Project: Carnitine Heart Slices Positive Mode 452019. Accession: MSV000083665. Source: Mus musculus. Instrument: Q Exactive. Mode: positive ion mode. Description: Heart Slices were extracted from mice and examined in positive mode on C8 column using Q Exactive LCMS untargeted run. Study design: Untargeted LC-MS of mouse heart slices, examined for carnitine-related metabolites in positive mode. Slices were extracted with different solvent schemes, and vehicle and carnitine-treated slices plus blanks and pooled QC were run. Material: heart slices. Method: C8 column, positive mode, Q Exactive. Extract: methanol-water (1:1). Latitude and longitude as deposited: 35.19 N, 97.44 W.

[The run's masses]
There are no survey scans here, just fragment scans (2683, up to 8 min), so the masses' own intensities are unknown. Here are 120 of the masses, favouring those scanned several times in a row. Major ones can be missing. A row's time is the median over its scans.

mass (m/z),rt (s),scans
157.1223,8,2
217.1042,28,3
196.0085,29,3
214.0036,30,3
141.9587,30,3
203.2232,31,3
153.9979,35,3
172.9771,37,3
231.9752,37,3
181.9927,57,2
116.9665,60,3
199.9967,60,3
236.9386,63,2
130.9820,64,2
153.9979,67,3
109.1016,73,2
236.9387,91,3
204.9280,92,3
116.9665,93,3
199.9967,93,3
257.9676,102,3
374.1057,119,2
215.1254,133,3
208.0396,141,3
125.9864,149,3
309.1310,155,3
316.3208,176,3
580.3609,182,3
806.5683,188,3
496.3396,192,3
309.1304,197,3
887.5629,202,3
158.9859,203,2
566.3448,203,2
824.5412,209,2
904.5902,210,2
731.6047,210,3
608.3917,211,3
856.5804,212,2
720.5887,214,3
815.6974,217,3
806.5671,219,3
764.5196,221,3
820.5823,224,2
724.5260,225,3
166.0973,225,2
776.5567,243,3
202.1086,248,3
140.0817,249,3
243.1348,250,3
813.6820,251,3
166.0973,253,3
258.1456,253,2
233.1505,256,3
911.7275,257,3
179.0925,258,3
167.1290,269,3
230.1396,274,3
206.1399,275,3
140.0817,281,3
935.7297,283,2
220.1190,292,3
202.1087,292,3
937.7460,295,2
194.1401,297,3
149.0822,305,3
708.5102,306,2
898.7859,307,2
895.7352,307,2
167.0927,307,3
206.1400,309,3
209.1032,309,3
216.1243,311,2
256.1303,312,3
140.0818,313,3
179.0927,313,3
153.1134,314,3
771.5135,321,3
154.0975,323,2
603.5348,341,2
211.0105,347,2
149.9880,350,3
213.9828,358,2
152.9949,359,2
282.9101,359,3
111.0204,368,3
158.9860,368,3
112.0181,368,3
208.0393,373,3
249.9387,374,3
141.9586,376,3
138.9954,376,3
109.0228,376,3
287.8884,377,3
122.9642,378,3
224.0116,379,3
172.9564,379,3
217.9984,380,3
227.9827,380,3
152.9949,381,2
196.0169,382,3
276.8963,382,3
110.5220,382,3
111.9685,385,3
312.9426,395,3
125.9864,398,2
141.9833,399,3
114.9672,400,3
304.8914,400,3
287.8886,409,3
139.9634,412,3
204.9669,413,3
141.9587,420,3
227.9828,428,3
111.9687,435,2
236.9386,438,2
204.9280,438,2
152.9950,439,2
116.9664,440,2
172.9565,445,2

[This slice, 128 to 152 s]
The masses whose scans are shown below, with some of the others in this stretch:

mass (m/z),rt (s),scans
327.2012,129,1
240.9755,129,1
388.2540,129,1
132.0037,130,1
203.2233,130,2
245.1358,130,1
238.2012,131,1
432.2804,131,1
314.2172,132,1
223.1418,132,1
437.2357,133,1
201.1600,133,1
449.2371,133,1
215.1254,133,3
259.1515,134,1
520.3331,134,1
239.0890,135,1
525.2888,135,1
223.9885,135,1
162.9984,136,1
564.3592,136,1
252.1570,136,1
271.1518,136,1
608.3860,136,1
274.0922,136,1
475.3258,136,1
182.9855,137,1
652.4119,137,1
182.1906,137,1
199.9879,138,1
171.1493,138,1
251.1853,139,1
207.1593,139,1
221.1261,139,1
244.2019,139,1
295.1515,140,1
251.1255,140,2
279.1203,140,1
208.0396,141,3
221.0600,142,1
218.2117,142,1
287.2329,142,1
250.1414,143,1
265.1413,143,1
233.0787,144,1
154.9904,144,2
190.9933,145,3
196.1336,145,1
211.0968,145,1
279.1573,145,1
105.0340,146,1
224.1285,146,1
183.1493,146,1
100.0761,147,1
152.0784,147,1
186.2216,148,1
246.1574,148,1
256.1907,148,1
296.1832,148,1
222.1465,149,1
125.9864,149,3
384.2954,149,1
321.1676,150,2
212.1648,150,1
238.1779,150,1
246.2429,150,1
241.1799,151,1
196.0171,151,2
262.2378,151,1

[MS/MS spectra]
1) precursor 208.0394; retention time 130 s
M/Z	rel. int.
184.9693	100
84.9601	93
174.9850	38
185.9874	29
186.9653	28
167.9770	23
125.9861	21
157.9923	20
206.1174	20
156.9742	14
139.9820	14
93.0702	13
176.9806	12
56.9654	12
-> Unknown.

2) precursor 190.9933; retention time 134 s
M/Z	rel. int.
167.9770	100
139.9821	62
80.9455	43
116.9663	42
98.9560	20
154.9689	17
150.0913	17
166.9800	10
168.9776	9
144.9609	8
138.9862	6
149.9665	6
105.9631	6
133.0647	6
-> Reads as inorganic or metal-containing ion.

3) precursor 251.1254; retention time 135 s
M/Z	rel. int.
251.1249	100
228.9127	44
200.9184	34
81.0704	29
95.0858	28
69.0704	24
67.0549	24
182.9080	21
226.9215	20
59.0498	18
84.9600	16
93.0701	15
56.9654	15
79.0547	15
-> Likely formula C12H20O4 ([M+Na]+, ion C12H20NaO4+). A better scan would help confirm this.
Annotated peaks:
  59.0498 C3H7O+
  67.0549 C5H7+
  69.0704 C5H9+
  79.0547 C6H7+
  81.0704 C6H9+
  93.0701 C7H9+
  95.0858 C7H11+
  251.1249 C12H20NaO4+ precursor

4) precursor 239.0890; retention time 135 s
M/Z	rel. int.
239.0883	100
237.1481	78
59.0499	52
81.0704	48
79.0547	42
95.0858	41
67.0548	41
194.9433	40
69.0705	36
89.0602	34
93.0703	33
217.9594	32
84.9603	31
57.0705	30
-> Likely formula C10H16O5 ([M+Na]+, ion C10H16NaO5+). This ion alone may not settle the call.
Annotated peaks:
  57.0705 C4H9+
  59.0499 C3H7O+
  67.0548 C5H7+
  69.0705 C5H9+
  79.0547 C6H7+
  81.0704 C6H9+
  89.0602 C4H9O2+
  93.0703 C7H9+
  95.0858 C7H11+
  239.0883 C10H16NaO5+ precursor

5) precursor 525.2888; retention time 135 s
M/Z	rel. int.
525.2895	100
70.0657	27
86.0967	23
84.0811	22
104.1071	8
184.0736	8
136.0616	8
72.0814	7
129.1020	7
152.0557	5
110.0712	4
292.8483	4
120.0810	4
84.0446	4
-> Low-mass fragments fit 120.0810 C8H10N+, 110.0712 C5H8N3+, 104.1071 C5H14NO+, 86.0967 C5H12N+, 84.0811 C5H10N+, 84.0446 C4H6NO+, 72.0814 C4H10N+, 70.0657 C4H8N+. Possible markers: 120.0810 (phenylalanine immonium), 110.0712 (histidine immonium), 104.1071 (choline).

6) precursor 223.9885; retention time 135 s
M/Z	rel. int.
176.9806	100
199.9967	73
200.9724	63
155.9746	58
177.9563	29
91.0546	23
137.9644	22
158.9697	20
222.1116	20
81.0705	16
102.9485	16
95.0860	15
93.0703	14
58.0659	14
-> Likely iron adduct ion: FeC8H7N3Na+. A better scan would help confirm this.

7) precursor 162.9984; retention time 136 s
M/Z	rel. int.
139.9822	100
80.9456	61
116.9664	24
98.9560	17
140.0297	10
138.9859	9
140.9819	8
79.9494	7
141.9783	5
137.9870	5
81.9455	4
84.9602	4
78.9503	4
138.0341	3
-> Reads as inorganic or metal-containing ion. A better scan would help confirm this.

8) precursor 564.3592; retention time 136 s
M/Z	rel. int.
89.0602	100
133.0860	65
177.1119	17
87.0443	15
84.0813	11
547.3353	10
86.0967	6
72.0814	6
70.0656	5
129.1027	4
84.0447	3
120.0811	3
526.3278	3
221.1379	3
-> Ion formula C24H54NO13+; adduct and structure open. Class: Organooxygen compounds.
Annotated peaks:
  87.0443 C4H7O2+
  89.0602 C4H9O2+
  133.0860 C6H13O3+
  177.1119 C8H17O4+
  547.3353 C24H51O13+

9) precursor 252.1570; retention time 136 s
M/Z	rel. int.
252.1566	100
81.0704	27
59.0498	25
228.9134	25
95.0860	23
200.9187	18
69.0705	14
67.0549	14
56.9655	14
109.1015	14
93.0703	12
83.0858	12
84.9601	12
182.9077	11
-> Best ion formula, uncertain: C12H23NNaO3+. This ion alone may not settle the call.
Annotated peaks:
  59.0498 C3H7O+
  67.0549 C5H7+
  69.0705 C5H9+
  81.0704 C6H9+
  83.0858 C6H11+
  93.0703 C7H9+
  95.0860 C7H11+
  109.1015 C8H13+
  252.1566 C12H23NNaO3+ precursor

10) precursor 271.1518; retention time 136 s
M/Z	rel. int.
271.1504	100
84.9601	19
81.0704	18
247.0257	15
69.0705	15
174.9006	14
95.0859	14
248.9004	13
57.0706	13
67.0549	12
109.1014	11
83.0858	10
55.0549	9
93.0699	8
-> Low-mass fragments fit 109.1014 C8H13+, 95.0859 C7H11+, 93.0699 C7H9+, 83.0858 C6H11+, 81.0704 C6H9+, 69.0705 C5H9+, 67.0549 C5H7+, 57.0706 C4H9+, 55.0549 C4H7+.

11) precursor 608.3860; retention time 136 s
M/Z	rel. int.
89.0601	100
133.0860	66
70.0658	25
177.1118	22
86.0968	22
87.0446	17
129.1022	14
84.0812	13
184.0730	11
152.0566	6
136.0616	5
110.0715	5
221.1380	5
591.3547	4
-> Ion formula C26H58NO14+; adduct and structure open. Class: Organooxygen compounds.
Annotated peaks:
  87.0446 C4H7O2+
  89.0601 C4H9O2+
  133.0860 C6H13O3+
  152.0566 C4H10NO5+
  177.1118 C8H17O4+
  221.1380 C10H21O5+

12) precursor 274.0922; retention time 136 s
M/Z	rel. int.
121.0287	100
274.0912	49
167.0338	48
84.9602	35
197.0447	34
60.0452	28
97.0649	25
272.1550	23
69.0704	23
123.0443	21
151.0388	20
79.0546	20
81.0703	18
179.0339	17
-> [M+H-H2O]+ of C11H17NO8; a weak lead is 5-N-Acetyl-2-deoxy-2,3-didehydro-neuraminic acid, CC(=O)NC1C(O)C=C(C(=O)O)OC1C(O)C(O)CO or something close to it.
Candidates, with the chance of each:
  5-N-Acetyl-2-deoxy-2,3-didehydro-neuraminic acid, CC(=O)NC1C(O)C=C(C(=O)O)OC1C(O)C(O)CO as [M+H-H2O]+, p=41%
  N-acetylneuraminate, CC(=O)NC1C(O)CC(O)(C(=O)O)OC1C(O)C(O)CO as [M+H-2H2O]+, p=24%
  CC(=O)NC1C2CC(O)(OC1C(O)C(O)CO)C(=O)O2 as [M+H-H2O]+, p=7%
  none of these, p=28%
Annotated peaks:
  60.0452 C2H6NO+
  69.0704 C5H9+
  79.0546 C6H7+
  81.0703 C6H9+
  97.0649 C6H9O+
  121.0287 C7H5O2+
  123.0443 C7H7O2+
  151.0388 C8H7O3+
  167.0338 C8H7O4+
  179.0339 C9H7O4+
  197.0447 C9H9O5+
  274.0912 C11H16NO7+ precursor

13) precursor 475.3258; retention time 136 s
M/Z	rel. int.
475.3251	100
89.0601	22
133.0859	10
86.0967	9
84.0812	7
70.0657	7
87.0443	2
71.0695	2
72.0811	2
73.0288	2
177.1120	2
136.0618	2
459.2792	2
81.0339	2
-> Low-mass fragments fit 89.0601 C4H9O2+, 87.0443 C4H7O2+, 86.0967 C5H12N+, 84.0812 C5H10N+, 81.0339 C5H5O+, 73.0288 C3H5O2+, 72.0811 C4H10N+, 70.0657 C4H8N+. Possible markers: 89.0601 (polyethylene glycol unit), 86.0967 (leucine or isoleucine immonium), 84.0812 (lysine or pipecolate immonium).

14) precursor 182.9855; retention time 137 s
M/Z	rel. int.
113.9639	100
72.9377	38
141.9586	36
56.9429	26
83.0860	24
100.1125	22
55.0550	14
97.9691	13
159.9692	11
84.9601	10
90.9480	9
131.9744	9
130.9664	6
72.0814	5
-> Reads as inorganic or metal-containing ion.

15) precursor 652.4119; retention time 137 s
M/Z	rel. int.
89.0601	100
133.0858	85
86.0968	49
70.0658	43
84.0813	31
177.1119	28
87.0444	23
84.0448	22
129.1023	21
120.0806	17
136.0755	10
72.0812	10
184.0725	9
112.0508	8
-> Best ion formula, uncertain: C28H62NO15+. The call may need more than this one scan.
Annotated peaks:
  87.0444 C4H7O2+
  89.0601 C4H9O2+
  133.0858 C6H13O3+
  177.1119 C8H17O4+

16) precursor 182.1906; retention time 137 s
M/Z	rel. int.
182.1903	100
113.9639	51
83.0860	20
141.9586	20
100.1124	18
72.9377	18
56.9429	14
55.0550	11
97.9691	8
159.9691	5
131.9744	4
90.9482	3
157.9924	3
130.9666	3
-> Ion formula C12H24N+; adduct and structure open. A better scan would help confirm this.

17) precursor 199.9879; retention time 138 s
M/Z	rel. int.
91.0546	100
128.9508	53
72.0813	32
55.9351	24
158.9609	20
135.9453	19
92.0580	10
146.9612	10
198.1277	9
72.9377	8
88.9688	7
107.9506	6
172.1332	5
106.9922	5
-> Likely iron adduct ion: FeC5H8N2O3+.

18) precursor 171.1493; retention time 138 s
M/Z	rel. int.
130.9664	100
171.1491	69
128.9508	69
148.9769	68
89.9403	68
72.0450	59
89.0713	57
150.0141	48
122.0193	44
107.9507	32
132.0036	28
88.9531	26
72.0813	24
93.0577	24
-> Best ion formula, uncertain: C9H19N2O+. A better scan would help confirm this. Some main peaks are unassigned, so the spectrum may be mixed.

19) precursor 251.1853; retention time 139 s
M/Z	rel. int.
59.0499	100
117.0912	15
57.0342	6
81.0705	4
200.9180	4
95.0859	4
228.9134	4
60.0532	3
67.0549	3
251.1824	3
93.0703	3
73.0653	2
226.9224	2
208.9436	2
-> Likely formula C12H26O5 ([M+H]+, ion C12H27O5+). Class: Organooxygen compounds.
Candidates for C12H26O5 [M+H]+, with the chance of each:
  Tetrapropylene glycol, CC(O)COC(C)COC(C)COC(C)CO, p=48%
  CC(O)COCC(C)OC(C)COCC(C)O, p=5%
  1-[2-[2-(2-hydroxypropoxy)propoxy]propoxy]propan-2-ol, CC(O)COCC(C)OCC(C)OCC(C)O, p=4%
  CC(O)COC(C)COCC(C)OCC(C)O, p=4%
  none of these, p=39%
Annotated peaks:
  57.0342 C3H5O+
  59.0499 C3H7O+
  81.0705 C6H9+
  117.0912 C6H13O2+

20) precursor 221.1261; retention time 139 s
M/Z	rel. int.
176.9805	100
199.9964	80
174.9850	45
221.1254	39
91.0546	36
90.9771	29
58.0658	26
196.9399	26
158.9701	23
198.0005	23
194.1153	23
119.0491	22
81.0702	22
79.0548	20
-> Losses from the precursor: HCN to 194.1153. Low-mass fragments fit 81.0702 C6H9+, 79.0548 C6H7+, 58.0658 C3H8N+.

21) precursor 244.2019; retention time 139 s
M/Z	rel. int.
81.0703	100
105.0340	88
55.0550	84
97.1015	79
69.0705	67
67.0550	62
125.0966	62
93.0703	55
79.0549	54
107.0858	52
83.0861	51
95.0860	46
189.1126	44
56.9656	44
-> Low-mass fragments fit 125.0966 C8H13O+, 107.0858 C8H11+, 97.1015 C7H13+, 95.0860 C7H11+, 83.0861 C6H11+, 81.0703 C6H9+, 69.0705 C5H9+, 67.0550 C5H7+, 55.0550 C4H7+. Tentative formulas, best first: C12H26N3O2+ 0.39.

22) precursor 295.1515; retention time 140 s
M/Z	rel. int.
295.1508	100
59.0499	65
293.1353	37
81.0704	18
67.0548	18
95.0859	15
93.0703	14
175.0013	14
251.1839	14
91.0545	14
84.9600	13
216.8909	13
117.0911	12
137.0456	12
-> Ion formula C14H24NaO5+; adduct and structure open. This ion alone may not settle the call.
Annotated peaks:
  59.0499 C3H7O+
  67.0548 C5H7+
  81.0704 C6H9+
  91.0545 C7H7+
  93.0703 C7H9+
  95.0859 C7H11+
  117.0911 C6H13O2+
  137.0456 C4H9O5+
  295.1508 C14H24NaO5+ precursor

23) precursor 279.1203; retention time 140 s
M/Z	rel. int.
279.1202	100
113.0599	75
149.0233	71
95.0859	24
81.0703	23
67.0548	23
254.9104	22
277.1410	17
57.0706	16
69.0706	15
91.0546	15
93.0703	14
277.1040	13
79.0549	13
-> Ion formula C13H20NaO5+; adduct and structure open. This ion alone may not settle the call.
Annotated peaks:
  57.0706 C4H9+
  67.0548 C5H7+
  69.0706 C5H9+
  79.0549 C6H7+
  81.0703 C6H9+
  91.0546 C7H7+
  93.0703 C7H9+
  95.0859 C7H11+
  113.0599 C6H9O2+
  149.0233 C8H5O3+
  279.1202 C13H20NaO5+ precursor

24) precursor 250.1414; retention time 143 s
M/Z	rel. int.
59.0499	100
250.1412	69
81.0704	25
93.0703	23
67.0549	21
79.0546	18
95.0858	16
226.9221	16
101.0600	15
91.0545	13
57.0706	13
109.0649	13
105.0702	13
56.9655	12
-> Best ion formula, uncertain: C12H21NNaO3+. This ion alone may not settle the call.
Annotated peaks:
  57.0706 C4H9+
  59.0499 C3H7O+
  67.0549 C5H7+
  79.0546 C6H7+
  81.0704 C6H9+
  91.0545 C7H7+
  93.0703 C7H9+
  95.0858 C7H11+
  101.0600 C5H9O2+
  105.0702 C8H9+
  109.0649 C7H9O+
  250.1412 C12H21NNaO3+ precursor

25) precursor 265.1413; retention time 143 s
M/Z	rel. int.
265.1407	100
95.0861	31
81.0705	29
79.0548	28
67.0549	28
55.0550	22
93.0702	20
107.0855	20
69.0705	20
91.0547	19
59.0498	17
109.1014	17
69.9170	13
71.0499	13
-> Best ion formula, uncertain: C13H22NaO4+.
Annotated peaks:
  55.0550 C4H7+
  59.0498 C3H7O+
  67.0549 C5H7+
  69.0705 C5H9+
  71.0499 C4H7O+
  79.0548 C6H7+
  81.0705 C6H9+
  91.0547 C7H7+
  93.0702 C7H9+
  95.0861 C7H11+
  107.0855 C8H11+
  109.1014 C8H13+
  265.1407 C13H22NaO4+ precursor

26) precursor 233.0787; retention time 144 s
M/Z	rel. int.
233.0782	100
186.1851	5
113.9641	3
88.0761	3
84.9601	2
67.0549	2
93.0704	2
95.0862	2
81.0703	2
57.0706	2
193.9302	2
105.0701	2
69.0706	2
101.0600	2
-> Best ion formula, uncertain: C11H14NaO4+. A better scan would help confirm this.
Candidates for C11H14O4 [M+Na]+, with the chance of each:
  Dimethyl carbate, COC(=O)C1C2C=CC(C2)C1C(=O)OC, p=18%
  none of these, p=82%
Annotated peaks:
  57.0706 C4H9+
  67.0549 C5H7+
  69.0706 C5H9+
  81.0703 C6H9+
  93.0704 C7H9+
  95.0862 C7H11+
  101.0600 C5H9O2+
  105.0701 C8H9+
  233.0782 C11H14NaO4+ precursor

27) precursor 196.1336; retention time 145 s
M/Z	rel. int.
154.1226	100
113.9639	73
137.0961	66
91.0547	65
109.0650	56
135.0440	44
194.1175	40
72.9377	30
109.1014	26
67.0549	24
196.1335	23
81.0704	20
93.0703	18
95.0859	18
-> Best ion formula, uncertain: C11H18NO2+. This ion alone may not settle the call.
Annotated peaks:
  67.0549 C5H7+
  81.0704 C6H9+
  91.0547 C7H7+
  93.0703 C7H9+
  95.0859 C7H11+
  109.0650 C7H9O+
  109.1014 C8H13+
  137.0961 C9H13O+
  154.1226 C9H16NO+
  196.1335 C11H18NO2+ precursor

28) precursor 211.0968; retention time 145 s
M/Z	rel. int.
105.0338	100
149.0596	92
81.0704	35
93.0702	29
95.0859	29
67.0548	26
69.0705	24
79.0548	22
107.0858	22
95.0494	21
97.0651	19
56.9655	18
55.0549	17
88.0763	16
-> Likely formula C11H14O4 ([M+H]+, ion C11H15O4+). Class: Benzene and substituted derivatives.
Candidates for C11H14O4 [M+H]+, with the chance of each:
  2-(2-Hydroxyethoxy)ethyl benzoate, O=C(OCCOCCO)c1ccccc1, p=24%
  none of these, p=76%
Annotated peaks:
  55.0549 C4H7+
  67.0548 C5H7+
  69.0705 C5H9+
  79.0548 C6H7+
  81.0704 C6H9+
  93.0702 C7H9+
  95.0494 C6H7O+
  95.0859 C7H11+
  97.0651 C6H9O+
  105.0338 C7H5O+
  107.0858 C8H11+
  149.0596 C9H9O2+

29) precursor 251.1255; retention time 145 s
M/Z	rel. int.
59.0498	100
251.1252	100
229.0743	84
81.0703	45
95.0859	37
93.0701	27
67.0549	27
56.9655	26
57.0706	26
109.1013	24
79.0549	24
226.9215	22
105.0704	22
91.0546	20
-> Likely formula C12H20O4 ([M+Na]+, ion C12H20NaO4+). This ion alone may not settle the call.
Annotated peaks:
  57.0706 C4H9+
  59.0498 C3H7O+
  67.0549 C5H7+
  79.0549 C6H7+
  81.0703 C6H9+
  91.0546 C7H7+
  93.0701 C7H9+
  95.0859 C7H11+
  105.0704 C8H9+
  109.1013 C8H13+
  251.1252 C12H20NaO4+ precursor

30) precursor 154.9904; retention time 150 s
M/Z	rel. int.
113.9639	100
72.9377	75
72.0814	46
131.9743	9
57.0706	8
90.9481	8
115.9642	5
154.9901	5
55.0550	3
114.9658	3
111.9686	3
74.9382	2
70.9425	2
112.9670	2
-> Likely iron adduct ion: FeC4H7N2O+.

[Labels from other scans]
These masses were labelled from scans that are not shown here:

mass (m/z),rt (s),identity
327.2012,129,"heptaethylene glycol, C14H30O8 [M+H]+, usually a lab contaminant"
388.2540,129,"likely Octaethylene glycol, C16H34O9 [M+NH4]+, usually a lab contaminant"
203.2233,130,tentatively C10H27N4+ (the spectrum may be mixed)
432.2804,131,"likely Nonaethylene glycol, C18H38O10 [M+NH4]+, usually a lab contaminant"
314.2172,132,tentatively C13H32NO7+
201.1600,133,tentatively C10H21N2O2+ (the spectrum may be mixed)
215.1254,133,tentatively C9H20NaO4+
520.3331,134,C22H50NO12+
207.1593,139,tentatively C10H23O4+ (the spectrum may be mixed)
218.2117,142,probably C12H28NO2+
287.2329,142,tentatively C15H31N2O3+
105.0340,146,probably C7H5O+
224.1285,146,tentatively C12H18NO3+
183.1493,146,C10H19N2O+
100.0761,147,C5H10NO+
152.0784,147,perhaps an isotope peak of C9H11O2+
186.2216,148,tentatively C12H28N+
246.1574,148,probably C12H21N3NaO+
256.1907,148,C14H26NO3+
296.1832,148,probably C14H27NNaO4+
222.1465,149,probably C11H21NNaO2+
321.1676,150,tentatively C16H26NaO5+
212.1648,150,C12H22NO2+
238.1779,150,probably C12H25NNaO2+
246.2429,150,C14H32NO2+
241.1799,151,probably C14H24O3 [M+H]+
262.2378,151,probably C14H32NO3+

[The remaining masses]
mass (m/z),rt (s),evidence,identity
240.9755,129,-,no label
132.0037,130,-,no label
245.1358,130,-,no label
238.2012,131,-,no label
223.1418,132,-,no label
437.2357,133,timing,"probably [M+Na]+ of the molecule that gives 432.2804 (likely Nonaethylene glycol), usually a lab contaminant"
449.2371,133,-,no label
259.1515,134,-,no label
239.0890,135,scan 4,probably C10H16O5 [M+Na]+
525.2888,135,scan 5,no label
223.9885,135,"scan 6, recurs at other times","probably an iron adduct ion (perhaps background, or a peak's tail)"
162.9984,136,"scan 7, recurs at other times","probably an inorganic or metal-containing ion (perhaps background, or a peak's tail)"
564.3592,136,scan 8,C24H54NO13+
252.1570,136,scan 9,tentatively C12H23NNaO3+
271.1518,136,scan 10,no label
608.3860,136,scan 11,C26H58NO14+
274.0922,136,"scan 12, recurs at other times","tentatively 5-N-Acetyl-2-deoxy-2,3-didehydro-neuraminic acid or an isomer, C11H17NO8 [M+H-H2O]+ (perhaps background, or a peak's tail)"
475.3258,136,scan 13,no label
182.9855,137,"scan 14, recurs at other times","probably an inorganic or metal-containing ion (perhaps background, or a peak's tail)"
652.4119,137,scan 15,tentatively C28H62NO15+
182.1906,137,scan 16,probably C12H24N+
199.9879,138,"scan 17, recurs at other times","probably an iron adduct ion (perhaps background, or a peak's tail)"
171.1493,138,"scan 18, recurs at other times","tentatively C9H19N2O+ (the spectrum may be mixed) (perhaps background, or a peak's tail)"
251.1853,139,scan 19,probably C12H26O5 [M+H]+
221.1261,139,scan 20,no label
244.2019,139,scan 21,no label
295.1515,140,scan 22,probably C14H24NaO5+
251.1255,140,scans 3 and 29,probably C12H20O4 [M+Na]+
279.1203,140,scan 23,probably C13H20NaO5+
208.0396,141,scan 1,no label
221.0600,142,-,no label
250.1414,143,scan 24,tentatively C12H21NNaO3+
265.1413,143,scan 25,tentatively C13H22NaO4+
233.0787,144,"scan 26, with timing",probably [M+Na]+ of the molecule that gives 211.0968 (C11H14O4)
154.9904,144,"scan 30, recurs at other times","probably an iron adduct ion (perhaps background, or a peak's tail)"
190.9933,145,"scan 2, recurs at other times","probably an inorganic or metal-containing ion (perhaps background, or a peak's tail)"
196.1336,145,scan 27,tentatively C11H18NO2+
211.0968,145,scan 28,probably C11H14O4 [M+H]+
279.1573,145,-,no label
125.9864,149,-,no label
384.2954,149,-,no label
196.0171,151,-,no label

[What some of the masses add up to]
- At 131 s, 2 masses probably come from one molecule, likely Nonaethylene glycol (C18H38O10), usually a lab contaminant: 432.2804 [M+NH4]+ and 437.2357 [M+Na]+.
- At 145 s, 2 masses probably come from one molecule, C11H14O4: 211.0968 [M+H]+ and 233.0787 [M+Na]+.